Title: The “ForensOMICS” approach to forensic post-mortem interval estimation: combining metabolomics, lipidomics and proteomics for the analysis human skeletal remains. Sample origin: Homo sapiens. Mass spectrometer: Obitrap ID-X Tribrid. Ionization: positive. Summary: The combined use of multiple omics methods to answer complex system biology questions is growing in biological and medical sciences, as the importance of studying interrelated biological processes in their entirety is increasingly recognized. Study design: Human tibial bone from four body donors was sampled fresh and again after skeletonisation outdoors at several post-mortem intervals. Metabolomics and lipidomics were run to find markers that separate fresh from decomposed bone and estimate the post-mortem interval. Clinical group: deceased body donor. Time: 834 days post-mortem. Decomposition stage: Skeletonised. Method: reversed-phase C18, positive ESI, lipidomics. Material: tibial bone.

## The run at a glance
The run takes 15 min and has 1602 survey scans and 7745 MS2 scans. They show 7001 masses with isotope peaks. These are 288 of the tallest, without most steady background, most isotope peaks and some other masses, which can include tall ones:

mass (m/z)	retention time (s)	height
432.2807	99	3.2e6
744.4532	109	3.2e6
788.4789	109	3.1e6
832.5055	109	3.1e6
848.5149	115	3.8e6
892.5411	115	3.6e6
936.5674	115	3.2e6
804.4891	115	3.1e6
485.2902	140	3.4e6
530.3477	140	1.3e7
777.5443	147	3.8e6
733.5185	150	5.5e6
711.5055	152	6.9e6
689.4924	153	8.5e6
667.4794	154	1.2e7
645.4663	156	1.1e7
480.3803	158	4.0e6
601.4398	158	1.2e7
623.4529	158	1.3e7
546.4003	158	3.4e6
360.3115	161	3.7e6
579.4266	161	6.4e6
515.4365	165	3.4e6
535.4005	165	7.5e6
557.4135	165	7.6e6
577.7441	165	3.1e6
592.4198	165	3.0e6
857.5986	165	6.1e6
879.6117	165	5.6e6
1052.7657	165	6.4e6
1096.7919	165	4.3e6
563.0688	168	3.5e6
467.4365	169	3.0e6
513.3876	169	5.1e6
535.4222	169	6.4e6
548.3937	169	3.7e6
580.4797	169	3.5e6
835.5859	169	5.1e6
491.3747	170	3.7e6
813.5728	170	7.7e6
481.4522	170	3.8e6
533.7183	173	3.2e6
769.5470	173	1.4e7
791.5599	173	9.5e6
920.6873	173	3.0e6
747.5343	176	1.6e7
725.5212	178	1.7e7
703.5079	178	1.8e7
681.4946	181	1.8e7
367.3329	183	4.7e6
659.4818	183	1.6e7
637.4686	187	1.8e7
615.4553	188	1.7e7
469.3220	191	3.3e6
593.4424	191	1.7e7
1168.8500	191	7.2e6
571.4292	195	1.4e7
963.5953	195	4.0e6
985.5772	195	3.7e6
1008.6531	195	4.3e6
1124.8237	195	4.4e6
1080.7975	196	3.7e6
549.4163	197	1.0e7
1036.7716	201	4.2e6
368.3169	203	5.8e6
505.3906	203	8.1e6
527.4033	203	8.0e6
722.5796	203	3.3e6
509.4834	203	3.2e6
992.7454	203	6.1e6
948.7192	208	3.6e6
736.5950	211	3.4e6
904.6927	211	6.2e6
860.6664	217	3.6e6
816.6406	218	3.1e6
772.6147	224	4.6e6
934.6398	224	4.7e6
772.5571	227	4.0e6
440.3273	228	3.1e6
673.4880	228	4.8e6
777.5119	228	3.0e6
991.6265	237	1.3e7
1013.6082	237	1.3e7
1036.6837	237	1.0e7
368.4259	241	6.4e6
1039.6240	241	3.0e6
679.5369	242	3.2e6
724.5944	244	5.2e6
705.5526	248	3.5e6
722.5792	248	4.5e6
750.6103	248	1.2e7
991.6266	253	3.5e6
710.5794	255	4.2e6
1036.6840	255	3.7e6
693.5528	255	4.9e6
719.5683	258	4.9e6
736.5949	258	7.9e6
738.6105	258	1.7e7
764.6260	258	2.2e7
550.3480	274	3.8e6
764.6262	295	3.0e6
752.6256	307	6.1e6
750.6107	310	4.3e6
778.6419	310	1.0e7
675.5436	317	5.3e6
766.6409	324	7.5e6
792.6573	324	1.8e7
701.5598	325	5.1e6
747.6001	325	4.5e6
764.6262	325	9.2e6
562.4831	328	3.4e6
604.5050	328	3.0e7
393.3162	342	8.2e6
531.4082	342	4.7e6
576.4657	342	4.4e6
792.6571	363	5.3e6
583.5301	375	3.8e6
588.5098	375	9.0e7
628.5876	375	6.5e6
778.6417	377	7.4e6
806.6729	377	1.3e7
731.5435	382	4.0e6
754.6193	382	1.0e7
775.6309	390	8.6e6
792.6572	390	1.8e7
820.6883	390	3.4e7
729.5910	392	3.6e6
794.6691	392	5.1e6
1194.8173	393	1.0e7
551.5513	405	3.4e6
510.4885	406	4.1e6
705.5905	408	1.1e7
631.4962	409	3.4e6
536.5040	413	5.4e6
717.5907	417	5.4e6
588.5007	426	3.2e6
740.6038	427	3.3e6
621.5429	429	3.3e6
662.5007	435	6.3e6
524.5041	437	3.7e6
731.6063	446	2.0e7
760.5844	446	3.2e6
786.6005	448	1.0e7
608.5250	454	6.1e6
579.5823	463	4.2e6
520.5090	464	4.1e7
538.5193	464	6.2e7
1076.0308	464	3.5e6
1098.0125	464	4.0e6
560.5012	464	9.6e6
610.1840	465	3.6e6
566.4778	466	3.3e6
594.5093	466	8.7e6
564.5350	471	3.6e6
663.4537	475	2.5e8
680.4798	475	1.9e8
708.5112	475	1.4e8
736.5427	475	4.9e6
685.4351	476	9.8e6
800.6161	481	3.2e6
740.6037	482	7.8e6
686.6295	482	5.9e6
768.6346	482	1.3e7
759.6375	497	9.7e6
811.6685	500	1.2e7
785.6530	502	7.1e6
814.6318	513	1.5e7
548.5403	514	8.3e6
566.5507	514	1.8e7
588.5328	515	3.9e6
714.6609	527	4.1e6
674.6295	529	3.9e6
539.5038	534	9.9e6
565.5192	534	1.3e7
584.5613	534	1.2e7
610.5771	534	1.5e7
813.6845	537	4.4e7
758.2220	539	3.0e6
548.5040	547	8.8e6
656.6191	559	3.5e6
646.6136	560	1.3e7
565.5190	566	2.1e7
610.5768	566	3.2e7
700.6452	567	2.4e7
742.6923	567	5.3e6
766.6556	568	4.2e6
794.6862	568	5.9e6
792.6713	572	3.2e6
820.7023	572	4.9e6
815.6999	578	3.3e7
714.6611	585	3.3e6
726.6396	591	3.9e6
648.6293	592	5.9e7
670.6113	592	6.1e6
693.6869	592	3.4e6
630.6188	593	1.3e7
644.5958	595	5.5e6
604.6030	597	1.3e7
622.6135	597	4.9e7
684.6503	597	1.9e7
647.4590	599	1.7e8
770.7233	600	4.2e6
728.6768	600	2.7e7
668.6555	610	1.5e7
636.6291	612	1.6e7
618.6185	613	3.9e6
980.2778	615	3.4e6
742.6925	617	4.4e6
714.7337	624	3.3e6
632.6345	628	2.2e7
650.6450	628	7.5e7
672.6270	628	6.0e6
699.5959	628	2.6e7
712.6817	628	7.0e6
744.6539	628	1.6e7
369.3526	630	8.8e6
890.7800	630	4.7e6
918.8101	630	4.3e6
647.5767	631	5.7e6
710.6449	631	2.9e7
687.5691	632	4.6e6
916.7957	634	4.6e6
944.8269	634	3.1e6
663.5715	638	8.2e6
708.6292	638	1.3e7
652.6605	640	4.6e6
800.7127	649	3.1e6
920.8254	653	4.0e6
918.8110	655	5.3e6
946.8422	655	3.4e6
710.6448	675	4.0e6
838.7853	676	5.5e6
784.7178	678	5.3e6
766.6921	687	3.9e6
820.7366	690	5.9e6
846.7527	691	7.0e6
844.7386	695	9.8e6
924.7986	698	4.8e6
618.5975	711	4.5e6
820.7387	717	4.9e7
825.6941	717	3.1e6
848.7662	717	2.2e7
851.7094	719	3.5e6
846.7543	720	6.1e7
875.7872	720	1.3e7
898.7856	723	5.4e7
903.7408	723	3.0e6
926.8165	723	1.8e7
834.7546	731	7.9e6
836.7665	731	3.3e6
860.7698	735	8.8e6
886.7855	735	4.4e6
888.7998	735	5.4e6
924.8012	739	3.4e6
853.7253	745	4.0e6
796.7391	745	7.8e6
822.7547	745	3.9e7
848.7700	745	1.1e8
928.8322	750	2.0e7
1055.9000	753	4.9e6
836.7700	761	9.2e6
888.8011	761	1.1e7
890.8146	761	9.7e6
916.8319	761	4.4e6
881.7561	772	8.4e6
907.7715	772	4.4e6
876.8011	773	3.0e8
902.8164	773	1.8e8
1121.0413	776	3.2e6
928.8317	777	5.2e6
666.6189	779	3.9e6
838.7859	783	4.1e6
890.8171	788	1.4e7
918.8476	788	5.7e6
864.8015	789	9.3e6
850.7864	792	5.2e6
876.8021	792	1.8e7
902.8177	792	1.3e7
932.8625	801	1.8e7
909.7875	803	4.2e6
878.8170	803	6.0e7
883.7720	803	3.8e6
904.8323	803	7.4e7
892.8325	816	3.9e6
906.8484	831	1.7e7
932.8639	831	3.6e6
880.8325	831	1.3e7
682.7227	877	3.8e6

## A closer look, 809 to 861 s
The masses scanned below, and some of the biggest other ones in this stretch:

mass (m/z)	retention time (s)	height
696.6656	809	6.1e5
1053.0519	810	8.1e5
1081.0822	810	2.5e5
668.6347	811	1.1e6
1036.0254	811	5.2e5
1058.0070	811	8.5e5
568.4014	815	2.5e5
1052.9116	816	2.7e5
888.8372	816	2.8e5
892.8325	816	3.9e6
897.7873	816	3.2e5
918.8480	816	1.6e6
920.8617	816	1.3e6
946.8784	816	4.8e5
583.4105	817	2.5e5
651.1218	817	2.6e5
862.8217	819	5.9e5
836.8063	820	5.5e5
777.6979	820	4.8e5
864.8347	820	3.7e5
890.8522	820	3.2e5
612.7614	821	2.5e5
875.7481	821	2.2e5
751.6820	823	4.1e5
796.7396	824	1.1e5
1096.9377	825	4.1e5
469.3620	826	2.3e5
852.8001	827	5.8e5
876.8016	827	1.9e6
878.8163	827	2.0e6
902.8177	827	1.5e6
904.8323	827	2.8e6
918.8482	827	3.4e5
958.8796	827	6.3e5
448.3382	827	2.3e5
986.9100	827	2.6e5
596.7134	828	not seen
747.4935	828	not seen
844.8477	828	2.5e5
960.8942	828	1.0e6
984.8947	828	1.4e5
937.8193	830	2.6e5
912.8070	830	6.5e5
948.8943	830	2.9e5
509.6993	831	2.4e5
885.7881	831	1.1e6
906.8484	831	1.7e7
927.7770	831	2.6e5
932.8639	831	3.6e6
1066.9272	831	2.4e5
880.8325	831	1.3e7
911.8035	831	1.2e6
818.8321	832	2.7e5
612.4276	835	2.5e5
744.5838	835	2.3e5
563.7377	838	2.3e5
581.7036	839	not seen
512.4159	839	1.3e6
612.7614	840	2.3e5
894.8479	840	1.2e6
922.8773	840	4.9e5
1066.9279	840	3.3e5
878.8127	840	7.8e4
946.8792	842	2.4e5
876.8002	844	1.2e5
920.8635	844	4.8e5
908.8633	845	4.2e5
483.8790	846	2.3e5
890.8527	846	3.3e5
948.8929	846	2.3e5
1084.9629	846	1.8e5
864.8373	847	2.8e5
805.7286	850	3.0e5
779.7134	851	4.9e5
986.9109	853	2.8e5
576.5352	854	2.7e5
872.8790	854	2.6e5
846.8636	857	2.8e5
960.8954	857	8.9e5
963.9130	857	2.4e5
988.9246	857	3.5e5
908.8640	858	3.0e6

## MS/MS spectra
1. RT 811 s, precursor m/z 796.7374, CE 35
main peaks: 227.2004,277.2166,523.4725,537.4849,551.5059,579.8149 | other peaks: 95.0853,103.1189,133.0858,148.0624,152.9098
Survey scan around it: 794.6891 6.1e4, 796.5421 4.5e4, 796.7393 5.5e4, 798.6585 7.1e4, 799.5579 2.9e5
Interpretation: Lipid: TG 46:0 (C49H94O6, [M+NH4]+). Sum composition; the individual chains are not resolved.
Peaks:
  m/z 95.0853 C7H11+
  m/z 227.2004 C14H27O2+
  m/z 277.2166 C18H29O2+
  m/z 523.4725 C33H63O4+
  m/z 537.4849 C34H65O4+

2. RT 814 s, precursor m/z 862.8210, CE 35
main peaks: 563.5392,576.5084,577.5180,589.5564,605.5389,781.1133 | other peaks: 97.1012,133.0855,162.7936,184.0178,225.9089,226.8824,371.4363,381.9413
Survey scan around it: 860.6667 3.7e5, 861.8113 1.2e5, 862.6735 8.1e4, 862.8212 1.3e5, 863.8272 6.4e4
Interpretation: Composition C55H108NO5+; not identified further. Likely class: Glycerolipids.
Peaks:
  m/z 97.1012 C7H13+
  m/z 563.5392 C37H71O3+
  m/z 576.5084 C37H68O4+•
  m/z 577.5180 C37H69O4+
  m/z 589.5564 C39H73O3+
  m/z 605.5389 C38H71NO4+•

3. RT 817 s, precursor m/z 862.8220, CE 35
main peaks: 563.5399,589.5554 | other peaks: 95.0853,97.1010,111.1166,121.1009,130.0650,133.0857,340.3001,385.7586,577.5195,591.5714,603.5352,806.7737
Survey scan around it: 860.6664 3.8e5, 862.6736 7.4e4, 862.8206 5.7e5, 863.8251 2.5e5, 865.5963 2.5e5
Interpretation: Ion formula probably C55H108NO5+.
Peaks:
  m/z 95.0853 C7H11+
  m/z 97.1010 C7H13+
  m/z 563.5399 C37H71O3+
  m/z 577.5195 C37H69O4+
  m/z 589.5554 C39H73O3+
  m/z 591.5714 C39H75O3+

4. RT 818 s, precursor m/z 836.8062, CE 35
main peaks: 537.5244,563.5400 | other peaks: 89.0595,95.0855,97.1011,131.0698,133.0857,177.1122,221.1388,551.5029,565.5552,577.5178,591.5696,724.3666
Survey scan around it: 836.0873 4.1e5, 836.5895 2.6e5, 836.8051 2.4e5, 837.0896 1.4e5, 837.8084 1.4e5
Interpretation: Ion formula probably C53H106NO5+.
Peaks:
  m/z 97.1011 C7H13+
  m/z 537.5244 C35H69O3+
  m/z 551.5029 C35H67O4+
  m/z 563.5400 C37H71O3+
  m/z 565.5552 C37H73O3+
  m/z 591.5696 C39H75O3+

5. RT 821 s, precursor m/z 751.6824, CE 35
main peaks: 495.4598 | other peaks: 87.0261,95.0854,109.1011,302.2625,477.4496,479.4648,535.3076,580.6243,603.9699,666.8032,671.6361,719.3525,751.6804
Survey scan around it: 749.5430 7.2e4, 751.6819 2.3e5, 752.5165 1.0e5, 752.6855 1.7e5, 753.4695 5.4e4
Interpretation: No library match. No formula scored well. Fragments with one fitting formula: 109.1011 C8H13+, 95.0854 C7H11+.

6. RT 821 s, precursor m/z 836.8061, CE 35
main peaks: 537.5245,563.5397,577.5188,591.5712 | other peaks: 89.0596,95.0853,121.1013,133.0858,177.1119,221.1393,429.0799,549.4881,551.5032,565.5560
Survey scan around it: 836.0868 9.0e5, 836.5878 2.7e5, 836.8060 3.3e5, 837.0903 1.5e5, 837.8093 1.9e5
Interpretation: Ion formula probably C53H106NO5+.
Peaks:
  m/z 95.0853 C7H11+
  m/z 121.1013 C9H13+
  m/z 537.5245 C35H69O3+
  m/z 551.5032 C35H67O4+
  m/z 563.5397 C37H71O3+
  m/z 565.5560 C37H73O3+
  m/z 591.5712 C39H75O3+

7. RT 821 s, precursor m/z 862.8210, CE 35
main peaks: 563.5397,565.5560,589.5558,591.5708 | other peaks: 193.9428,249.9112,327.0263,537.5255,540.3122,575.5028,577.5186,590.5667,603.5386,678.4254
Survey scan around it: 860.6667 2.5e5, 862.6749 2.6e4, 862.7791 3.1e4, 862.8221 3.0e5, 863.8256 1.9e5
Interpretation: Ion formula probably C55H108NO5+.
Peaks:
  m/z 537.5255 C35H69O3+
  m/z 563.5397 C37H71O3+
  m/z 565.5560 C37H73O3+
  m/z 577.5186 C37H69O4+
  m/z 589.5558 C39H73O3+
  m/z 591.5708 C39H75O3+

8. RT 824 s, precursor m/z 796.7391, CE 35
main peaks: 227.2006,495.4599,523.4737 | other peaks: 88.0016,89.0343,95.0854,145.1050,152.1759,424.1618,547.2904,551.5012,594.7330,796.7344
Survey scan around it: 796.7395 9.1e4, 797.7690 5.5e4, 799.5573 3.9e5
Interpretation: triacylglycerol; TG 46:0; C49H94O6; [M+NH4]+.
Peaks:
  m/z 95.0854 C7H11+
  m/z 227.2006 C14H27O2+
  m/z 551.5012 C35H67O4+
  m/z 796.7344 precursor

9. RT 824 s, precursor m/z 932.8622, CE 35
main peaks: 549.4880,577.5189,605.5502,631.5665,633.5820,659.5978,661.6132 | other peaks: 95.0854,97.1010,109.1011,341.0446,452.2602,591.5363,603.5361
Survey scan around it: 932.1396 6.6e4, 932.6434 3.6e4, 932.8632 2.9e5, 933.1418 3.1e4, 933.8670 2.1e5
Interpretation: Level 3: TG 56:2 | C59H110O6 | [M+NH4]+.
Peaks:
  m/z 95.0854 C7H11+
  m/z 97.1010 C7H13+
  m/z 109.1011 C8H13+
  m/z 549.4880 C35H65O4+
  m/z 577.5189 C37H69O4+
  m/z 591.5363 C38H71O4+
  m/z 603.5361 C39H71O4+
  m/z 605.5502 C39H73O4+
  m/z 631.5665 C41H75O4+
  m/z 633.5820 C41H77O4+
  m/z 659.5978 C43H79O4+
  m/z 661.6132 C43H81O4+

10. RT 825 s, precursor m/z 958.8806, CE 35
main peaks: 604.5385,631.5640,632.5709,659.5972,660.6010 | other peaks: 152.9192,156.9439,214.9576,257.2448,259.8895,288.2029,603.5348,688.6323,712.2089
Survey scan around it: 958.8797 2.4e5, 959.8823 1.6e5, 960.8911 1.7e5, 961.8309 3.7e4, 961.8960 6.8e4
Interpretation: Lipid: TG 58:3 (C61H112O6, [M+NH4]+). Only the total of carbons and double bonds is known.
Peaks:
  m/z 603.5348 C39H71O4+
  m/z 631.5640 C41H75O4+
  m/z 632.5709 C41H76O4+•
  m/z 659.5972 C43H79O4+

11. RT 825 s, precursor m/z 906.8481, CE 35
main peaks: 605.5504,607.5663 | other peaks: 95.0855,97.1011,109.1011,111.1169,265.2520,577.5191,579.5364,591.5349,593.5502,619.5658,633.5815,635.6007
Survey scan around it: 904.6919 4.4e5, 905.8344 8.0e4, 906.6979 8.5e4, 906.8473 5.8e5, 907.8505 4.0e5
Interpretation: triacylglycerol; TG 54:1; C57H108O6; [M+NH4]+. Sum composition; the individual chains are not resolved.
Peaks:
  m/z 95.0855 C7H11+
  m/z 109.1011 C8H13+
  m/z 577.5191 C37H69O4+
  m/z 591.5349 C38H71O4+
  m/z 593.5502 C38H73O4+
  m/z 605.5504 C39H73O4+
  m/z 607.5663 C39H75O4+
  m/z 619.5658 C40H75O4+
  m/z 633.5815 C41H77O4+

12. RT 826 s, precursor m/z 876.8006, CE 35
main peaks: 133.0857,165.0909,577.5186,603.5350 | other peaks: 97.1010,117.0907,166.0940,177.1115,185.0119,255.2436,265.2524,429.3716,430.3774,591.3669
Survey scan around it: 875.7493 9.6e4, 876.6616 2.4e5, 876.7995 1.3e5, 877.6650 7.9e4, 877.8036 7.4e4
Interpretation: C55H106NO6+; most likely C55H102O6 as [M+NH4]+. No structure assigned. Likely class: Glycerolipids.
Peaks:
  m/z 97.1010 C7H13+
  m/z 117.0907 C6H13O2+
  m/z 165.0909 C10H13O2+
  m/z 265.2524 C18H33O+
  m/z 429.3716 C29H49O2+
  m/z 577.5186 C37H69O4+
  m/z 603.5350 C39H71O4+

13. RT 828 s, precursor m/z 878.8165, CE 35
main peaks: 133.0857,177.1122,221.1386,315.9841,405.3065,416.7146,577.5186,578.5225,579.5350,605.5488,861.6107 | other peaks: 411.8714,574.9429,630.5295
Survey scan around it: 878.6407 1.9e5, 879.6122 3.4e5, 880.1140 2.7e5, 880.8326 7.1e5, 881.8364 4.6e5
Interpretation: Composition C55H108NO6+; not identified further. Likely class: Glycerolipids.
Peaks:
  m/z 577.5186 C37H69O4+
  m/z 579.5350 C37H71O4+
  m/z 605.5488 C39H73O4+

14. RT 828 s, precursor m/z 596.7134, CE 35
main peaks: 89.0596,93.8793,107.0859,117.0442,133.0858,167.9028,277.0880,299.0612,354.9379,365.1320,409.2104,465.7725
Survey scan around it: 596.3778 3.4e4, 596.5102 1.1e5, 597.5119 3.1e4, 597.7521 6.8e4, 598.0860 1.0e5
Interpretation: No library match. No formula scored well. Fragments with one fitting formula: 117.0442 C7H5N2+, 107.0859 C8H11+, 89.0596 C4H9O2+.

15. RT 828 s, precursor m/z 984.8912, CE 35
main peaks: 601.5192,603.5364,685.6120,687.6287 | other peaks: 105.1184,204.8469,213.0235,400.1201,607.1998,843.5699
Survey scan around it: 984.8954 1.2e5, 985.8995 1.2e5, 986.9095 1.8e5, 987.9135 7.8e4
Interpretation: C63H118NO6+; most likely C63H114O6 as [M+NH4]+. No structure assigned. Likely class: Glycerolipids.
Peaks:
  m/z 601.5192 C39H69O4+
  m/z 603.5364 C39H71O4+
  m/z 685.6120 C45H81O4+
  m/z 687.6287 C45H83O4+

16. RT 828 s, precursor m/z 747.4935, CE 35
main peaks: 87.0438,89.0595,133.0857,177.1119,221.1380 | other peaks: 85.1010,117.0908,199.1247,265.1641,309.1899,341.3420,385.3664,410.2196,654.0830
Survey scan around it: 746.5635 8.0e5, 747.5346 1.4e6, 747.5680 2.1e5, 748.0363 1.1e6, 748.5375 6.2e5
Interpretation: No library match. Candidate ion formulas, none certain: C38H72N2O10P+ 0.13. Fragments with one fitting formula: 117.0908 C6H13O2+, 89.0595 C4H9O2+, 87.0438 C4H7O2+, 85.1010 C6H13+.

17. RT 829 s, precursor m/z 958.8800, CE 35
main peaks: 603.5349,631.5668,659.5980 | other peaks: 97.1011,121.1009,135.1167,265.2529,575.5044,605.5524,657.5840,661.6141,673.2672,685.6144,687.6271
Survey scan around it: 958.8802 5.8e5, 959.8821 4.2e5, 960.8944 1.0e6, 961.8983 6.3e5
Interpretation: triacylglycerol; TG 58:3; C61H112O6; [M+NH4]+.
Peaks:
  m/z 135.1167 C10H15+
  m/z 265.2529 C18H33O+
  m/z 575.5044 C37H67O4+
  m/z 603.5349 C39H71O4+
  m/z 631.5668 C41H75O4+
  m/z 659.5980 C43H79O4+
  m/z 661.6141 C43H81O4+
  m/z 685.6144 C45H81O4+
  m/z 687.6271 C45H83O4+

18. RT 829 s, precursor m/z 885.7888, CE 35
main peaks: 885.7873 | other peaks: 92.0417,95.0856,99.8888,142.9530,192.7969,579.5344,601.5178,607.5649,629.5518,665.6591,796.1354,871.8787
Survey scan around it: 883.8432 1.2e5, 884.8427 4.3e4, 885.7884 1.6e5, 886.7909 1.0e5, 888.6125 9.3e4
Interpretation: Ion formula probably C55H106NaO6+.
Peaks:
  m/z 95.0856 C7H11+
  m/z 579.5344 C37H71O4+
  m/z 601.5178 C37H70NaO4+
  m/z 885.7873 precursor

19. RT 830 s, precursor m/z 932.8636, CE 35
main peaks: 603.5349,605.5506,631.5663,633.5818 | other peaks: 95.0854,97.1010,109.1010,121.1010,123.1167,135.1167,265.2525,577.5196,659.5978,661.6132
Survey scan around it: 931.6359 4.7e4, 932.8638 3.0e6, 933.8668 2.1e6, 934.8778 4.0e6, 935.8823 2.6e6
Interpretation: Level 3: TG 56:2 | C59H110O6 | [M+NH4]+.
Peaks:
  m/z 95.0854 C7H11+
  m/z 97.1010 C7H13+
  m/z 109.1010 C8H13+
  m/z 265.2525 C18H33O+
  m/z 577.5196 C37H69O4+
  m/z 603.5349 C39H71O4+
  m/z 605.5506 C39H73O4+
  m/z 631.5663 C41H75O4+
  m/z 633.5818 C41H77O4+
  m/z 659.5978 C43H79O4+

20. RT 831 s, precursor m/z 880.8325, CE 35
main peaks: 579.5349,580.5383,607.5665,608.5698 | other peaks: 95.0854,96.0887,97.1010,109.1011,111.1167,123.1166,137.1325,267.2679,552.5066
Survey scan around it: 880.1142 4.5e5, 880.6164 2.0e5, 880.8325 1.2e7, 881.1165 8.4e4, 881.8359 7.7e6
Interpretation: Lipid: TG 52:0 (C55H106O6, [M+NH4]+). Only the total of carbons and double bonds is known.
Peaks:
  m/z 95.0854 C7H11+
  m/z 109.1011 C8H13+
  m/z 579.5349 C37H71O4+
  m/z 607.5665 C39H75O4+

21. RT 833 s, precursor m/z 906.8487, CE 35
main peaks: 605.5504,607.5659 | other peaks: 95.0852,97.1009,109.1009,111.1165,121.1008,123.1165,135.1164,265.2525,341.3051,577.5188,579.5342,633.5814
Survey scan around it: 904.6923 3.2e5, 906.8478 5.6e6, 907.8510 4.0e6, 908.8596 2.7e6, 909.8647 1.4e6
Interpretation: triacylglycerol; TG 54:1; C57H108O6; [M+NH4]+.
Peaks:
  m/z 95.0852 C7H11+
  m/z 577.5188 C37H69O4+
  m/z 605.5504 C39H73O4+
  m/z 607.5659 C39H75O4+
  m/z 633.5814 C41H77O4+

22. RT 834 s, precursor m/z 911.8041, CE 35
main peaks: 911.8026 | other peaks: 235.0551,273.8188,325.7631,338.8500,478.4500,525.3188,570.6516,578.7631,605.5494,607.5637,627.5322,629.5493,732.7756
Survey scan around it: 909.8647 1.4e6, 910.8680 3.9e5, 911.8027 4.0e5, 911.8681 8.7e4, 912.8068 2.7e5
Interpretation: Comes out with scan 11, and together they fit one molecule, C57H108O6, as [M+NH4]+ there and [M+Na]+ here. So this ion is probably C57H108NaO6+.
Peaks:
  m/z 627.5322 C39H72NaO4+
  m/z 911.8026 precursor

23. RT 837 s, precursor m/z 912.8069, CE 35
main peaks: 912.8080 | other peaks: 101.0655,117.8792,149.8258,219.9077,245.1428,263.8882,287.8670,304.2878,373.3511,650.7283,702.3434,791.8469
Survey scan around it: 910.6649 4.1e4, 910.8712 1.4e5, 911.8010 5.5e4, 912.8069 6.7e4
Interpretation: Ion formula probably C59H107O6+. The selected precursor is its M+1 isotope peak.

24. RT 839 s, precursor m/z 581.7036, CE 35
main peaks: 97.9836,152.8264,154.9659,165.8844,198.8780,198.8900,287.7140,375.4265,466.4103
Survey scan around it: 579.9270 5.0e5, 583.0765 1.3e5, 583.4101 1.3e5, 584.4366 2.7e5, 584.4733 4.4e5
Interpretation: Reads as inorganic or metal-containing ion.

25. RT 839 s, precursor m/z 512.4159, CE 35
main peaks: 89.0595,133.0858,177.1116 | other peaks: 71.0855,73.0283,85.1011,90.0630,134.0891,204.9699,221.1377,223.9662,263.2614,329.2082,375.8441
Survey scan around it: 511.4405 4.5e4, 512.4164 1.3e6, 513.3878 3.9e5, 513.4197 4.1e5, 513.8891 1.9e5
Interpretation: Tentatively Dodecylheptaglycol, CCCCCCCCCCCCOCCOCCOCCOCCOCCOCCOCCO or a related isomer (C26H54O8, [M+NH4]+). Likely class: Organooxygen compounds.
Ranked candidates for C26H54O8 [M+NH4]+:
  Dodecylheptaglycol, CCCCCCCCCCCCOCCOCCOCCOCCOCCOCCOCCO (36%)
  other (64%)
Peaks:
  m/z 71.0855 C5H11+
  m/z 73.0283 C3H5O2+
  m/z 85.1011 C6H13+
  m/z 89.0595 C4H9O2+
  m/z 177.1116 C8H17O4+
  m/z 221.1377 C10H21O5+

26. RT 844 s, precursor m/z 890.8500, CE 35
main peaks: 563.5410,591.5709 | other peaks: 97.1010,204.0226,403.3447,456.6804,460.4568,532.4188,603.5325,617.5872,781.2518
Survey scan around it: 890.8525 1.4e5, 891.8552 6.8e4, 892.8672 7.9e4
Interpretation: C57H112NO5+; most likely C57H108O5 as [M+NH4]+. No structure assigned. Likely class: Glycerolipids.
Peaks:
  m/z 97.1010 C7H13+
  m/z 403.3447 C26H45NO2+•
  m/z 563.5410 C37H71O3+
  m/z 591.5709 C39H75O3+
  m/z 617.5872 C41H77O3+

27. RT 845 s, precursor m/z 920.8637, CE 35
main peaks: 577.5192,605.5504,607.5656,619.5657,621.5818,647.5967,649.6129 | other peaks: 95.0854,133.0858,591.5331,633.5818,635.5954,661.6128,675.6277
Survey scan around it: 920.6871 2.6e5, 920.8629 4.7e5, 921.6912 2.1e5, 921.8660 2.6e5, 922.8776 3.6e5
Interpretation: triacylglycerol; TG 55:1; C58H110O6; [M+NH4]+.
Peaks:
  m/z 95.0854 C7H11+
  m/z 577.5192 C37H69O4+
  m/z 591.5331 C38H71O4+
  m/z 605.5504 C39H73O4+
  m/z 607.5656 C39H75O4+
  m/z 619.5657 C40H75O4+
  m/z 621.5818 C40H77O4+
  m/z 633.5818 C41H77O4+
  m/z 635.5954 C41H79O4+
  m/z 647.5967 C42H79O4+
  m/z 649.6129 C42H81O4+
  m/z 661.6128 C43H81O4+
  m/z 675.6277 C44H83O4+

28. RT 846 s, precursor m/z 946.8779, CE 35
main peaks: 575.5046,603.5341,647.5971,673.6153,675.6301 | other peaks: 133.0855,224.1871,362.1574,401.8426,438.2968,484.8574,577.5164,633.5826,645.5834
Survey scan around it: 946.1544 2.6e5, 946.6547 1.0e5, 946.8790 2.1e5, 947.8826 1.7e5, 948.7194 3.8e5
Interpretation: Lipid: TG 57:2 (C60H112O6, [M+NH4]+). Only the total of carbons and double bonds is known.
Peaks:
  m/z 438.2968 C25H42O6+•
  m/z 575.5046 C37H67O4+
  m/z 577.5164 C37H69O4+
  m/z 603.5341 C39H71O4+
  m/z 633.5826 C41H77O4+
  m/z 645.5834 C42H77O4+
  m/z 647.5971 C42H79O4+
  m/z 675.6301 C44H83O4+

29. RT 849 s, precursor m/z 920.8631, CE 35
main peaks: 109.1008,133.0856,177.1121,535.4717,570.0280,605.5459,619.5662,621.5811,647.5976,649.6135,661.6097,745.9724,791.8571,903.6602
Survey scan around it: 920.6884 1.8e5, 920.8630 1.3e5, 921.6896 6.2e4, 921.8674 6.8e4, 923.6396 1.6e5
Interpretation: C58H114NO6+; most likely C58H110O6 as [M+NH4]+. No structure assigned. Likely class: Glycerolipids.
Peaks:
  m/z 109.1008 C8H13+
  m/z 535.4717 C34H63O4+
  m/z 619.5662 C40H75O4+
  m/z 621.5811 C40H77O4+
  m/z 647.5976 C42H79O4+
  m/z 649.6135 C42H81O4+
  m/z 661.6097 C43H81O4+
  m/z 791.8571 C54H111O2+ (loss of C4H3NO4)

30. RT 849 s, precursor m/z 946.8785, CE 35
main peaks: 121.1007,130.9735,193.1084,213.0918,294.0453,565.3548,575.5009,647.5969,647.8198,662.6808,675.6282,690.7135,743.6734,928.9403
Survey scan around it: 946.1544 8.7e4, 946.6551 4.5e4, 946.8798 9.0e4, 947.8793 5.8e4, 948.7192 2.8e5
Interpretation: Composition C60H116NO6+; not identified further. Likely class: Glycerolipids.
Peaks:
  m/z 121.1007 C9H13+
  m/z 575.5009 C37H67O4+
  m/z 647.5969 C42H79O4+
  m/z 662.6808 C44H88NO2+
  m/z 675.6282 C44H83O4+
  m/z 690.7135 C46H92NO2+

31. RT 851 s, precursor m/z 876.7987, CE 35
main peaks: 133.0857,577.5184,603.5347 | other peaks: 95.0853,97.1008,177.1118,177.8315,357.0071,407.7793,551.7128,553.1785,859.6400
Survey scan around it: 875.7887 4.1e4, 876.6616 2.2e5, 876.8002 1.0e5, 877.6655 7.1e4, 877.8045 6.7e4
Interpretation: C55H106NO6+; most likely C55H102O6 as [M+NH4]+. No structure assigned. Likely class: Glycerolipids.
Peaks:
  m/z 95.0853 C7H11+
  m/z 97.1008 C7H13+
  m/z 577.5184 C37H69O4+
  m/z 603.5347 C39H71O4+

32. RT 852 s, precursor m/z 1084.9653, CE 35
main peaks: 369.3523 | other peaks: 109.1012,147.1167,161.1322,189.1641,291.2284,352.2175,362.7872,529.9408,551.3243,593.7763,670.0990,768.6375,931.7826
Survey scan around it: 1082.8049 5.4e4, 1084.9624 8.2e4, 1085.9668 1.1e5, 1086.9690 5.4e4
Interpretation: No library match. No formula scored well. Fragments with one fitting formula: 161.1322 C12H17+, 147.1167 C11H15+, 109.1012 C8H13+.

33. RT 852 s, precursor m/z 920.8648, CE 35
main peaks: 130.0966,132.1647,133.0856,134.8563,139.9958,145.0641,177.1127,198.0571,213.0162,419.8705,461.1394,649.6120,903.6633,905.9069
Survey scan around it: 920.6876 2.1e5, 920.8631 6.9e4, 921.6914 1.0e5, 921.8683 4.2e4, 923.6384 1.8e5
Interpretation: Ion formula probably C58H114NO6+. The spectrum may be mixed.

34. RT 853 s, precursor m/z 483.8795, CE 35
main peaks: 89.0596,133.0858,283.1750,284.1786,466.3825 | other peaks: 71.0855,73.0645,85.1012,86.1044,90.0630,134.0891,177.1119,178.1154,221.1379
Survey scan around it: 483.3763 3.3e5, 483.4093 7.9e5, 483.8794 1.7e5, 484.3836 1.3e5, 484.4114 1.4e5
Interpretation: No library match. No formula scored well. Fragments with one fitting formula: 89.0596 C4H9O2+, 85.1012 C6H13+, 73.0645 C4H9O+, 71.0855 C5H11+. The spectrum may be mixed.

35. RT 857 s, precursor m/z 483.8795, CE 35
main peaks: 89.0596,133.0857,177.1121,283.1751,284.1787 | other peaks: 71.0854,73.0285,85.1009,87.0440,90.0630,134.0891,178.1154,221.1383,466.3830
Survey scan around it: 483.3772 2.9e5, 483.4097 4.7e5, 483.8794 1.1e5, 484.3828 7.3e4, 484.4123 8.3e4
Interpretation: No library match. No formula scored well. Fragments with one fitting formula: 89.0596 C4H9O2+, 87.0440 C4H7O2+, 85.1009 C6H13+, 73.0285 C3H5O2+, 71.0854 C5H11+. The spectrum may be mixed.

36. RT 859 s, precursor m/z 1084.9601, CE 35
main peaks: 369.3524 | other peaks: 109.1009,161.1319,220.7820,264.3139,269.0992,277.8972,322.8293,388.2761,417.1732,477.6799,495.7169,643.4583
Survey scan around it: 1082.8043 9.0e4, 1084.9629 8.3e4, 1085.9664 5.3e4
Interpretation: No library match. No formula scored well. Fragments with one fitting formula: 161.1319 C12H17+, 109.1009 C8H13+.

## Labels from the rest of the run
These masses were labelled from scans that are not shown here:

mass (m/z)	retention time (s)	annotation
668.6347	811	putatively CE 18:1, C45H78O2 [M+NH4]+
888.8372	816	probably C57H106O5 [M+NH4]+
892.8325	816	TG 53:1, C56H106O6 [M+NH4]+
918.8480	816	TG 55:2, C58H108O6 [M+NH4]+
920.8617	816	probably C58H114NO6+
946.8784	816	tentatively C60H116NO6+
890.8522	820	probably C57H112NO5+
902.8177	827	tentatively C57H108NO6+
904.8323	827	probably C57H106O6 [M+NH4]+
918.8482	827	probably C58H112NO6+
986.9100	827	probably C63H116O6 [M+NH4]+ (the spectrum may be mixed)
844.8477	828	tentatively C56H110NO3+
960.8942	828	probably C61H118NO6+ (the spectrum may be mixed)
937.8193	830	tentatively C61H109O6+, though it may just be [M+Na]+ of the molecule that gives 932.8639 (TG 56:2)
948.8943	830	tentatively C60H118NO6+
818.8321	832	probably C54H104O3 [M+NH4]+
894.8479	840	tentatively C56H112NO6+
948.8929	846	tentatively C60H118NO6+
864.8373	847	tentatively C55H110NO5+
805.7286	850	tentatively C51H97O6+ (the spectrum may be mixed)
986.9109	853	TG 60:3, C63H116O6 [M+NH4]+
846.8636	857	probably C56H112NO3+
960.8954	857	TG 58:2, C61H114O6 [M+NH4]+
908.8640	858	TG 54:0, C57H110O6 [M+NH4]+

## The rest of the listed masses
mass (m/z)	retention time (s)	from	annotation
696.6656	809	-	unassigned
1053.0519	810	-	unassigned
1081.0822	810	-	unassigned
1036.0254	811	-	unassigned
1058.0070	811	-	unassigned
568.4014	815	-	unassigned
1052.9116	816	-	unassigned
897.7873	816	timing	probably [M+Na]+ of the molecule that gives 892.8325 (TG 53:1)
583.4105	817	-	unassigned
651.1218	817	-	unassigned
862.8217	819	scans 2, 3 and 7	C55H108NO5+
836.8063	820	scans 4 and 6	tentatively C53H106NO5+
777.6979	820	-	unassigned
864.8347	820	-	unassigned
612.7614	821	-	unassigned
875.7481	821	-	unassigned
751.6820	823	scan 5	unassigned
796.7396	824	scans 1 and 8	TG 46:0, C49H94O6 [M+NH4]+
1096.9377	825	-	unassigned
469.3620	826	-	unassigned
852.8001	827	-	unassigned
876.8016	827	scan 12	probably C55H102O6 [M+NH4]+
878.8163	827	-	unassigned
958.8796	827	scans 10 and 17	TG 58:3, C61H112O6 [M+NH4]+
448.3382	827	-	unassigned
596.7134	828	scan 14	unassigned
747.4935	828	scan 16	unassigned
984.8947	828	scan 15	probably C63H114O6 [M+NH4]+
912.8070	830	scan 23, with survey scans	probably an isotope peak of 911.8035
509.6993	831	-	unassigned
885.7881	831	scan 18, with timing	probably [M+Na]+ of the molecule that gives 880.8325 (TG 52:0)
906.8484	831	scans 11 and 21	TG 54:1, C57H108O6 [M+NH4]+
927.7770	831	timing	probably [M+K]+ of the molecule that gives 906.8484 (TG 54:1)
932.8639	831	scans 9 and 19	TG 56:2, C59H110O6 [M+NH4]+
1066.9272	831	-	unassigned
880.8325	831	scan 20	TG 52:0, C55H106O6 [M+NH4]+
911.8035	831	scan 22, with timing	probably [M+Na]+ of the molecule that gives 906.8484 (TG 54:1)
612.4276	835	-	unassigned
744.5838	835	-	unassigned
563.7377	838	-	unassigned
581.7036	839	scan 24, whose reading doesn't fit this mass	unassigned
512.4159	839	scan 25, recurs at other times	tentatively Dodecylheptaglycol or an isomer, C26H54O8 [M+NH4]+, usually a lab contaminant (perhaps background, or a peak's tail)
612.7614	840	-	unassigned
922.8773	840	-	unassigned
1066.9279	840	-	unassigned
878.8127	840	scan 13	C55H108NO6+
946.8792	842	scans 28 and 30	TG 57:2, C60H112O6 [M+NH4]+
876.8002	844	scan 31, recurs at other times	probably C55H102O6 [M+NH4]+ (perhaps background, or a peak's tail)
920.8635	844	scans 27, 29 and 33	TG 55:1, C58H110O6 [M+NH4]+
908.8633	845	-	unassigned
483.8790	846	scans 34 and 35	unassigned
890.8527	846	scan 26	probably C57H108O5 [M+NH4]+
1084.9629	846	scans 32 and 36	unassigned
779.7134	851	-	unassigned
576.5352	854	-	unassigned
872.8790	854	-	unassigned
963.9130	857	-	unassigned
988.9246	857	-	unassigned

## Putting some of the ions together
- At 816 s, 2 masses probably come from one molecule, TG 53:1 (C56H106O6): 892.8325 [M+NH4]+ and 897.7873 [M+Na]+.
- At 831 s, 3 masses probably come from one molecule, TG 54:1 (C57H108O6): 906.8484 [M+NH4]+, 911.8035 [M+Na]+ and 927.7770 [M+K]+.
- At 831 s, 2 masses probably come from one molecule, TG 52:0 (C55H106O6): 880.8325 [M+NH4]+ and 885.7881 [M+Na]+.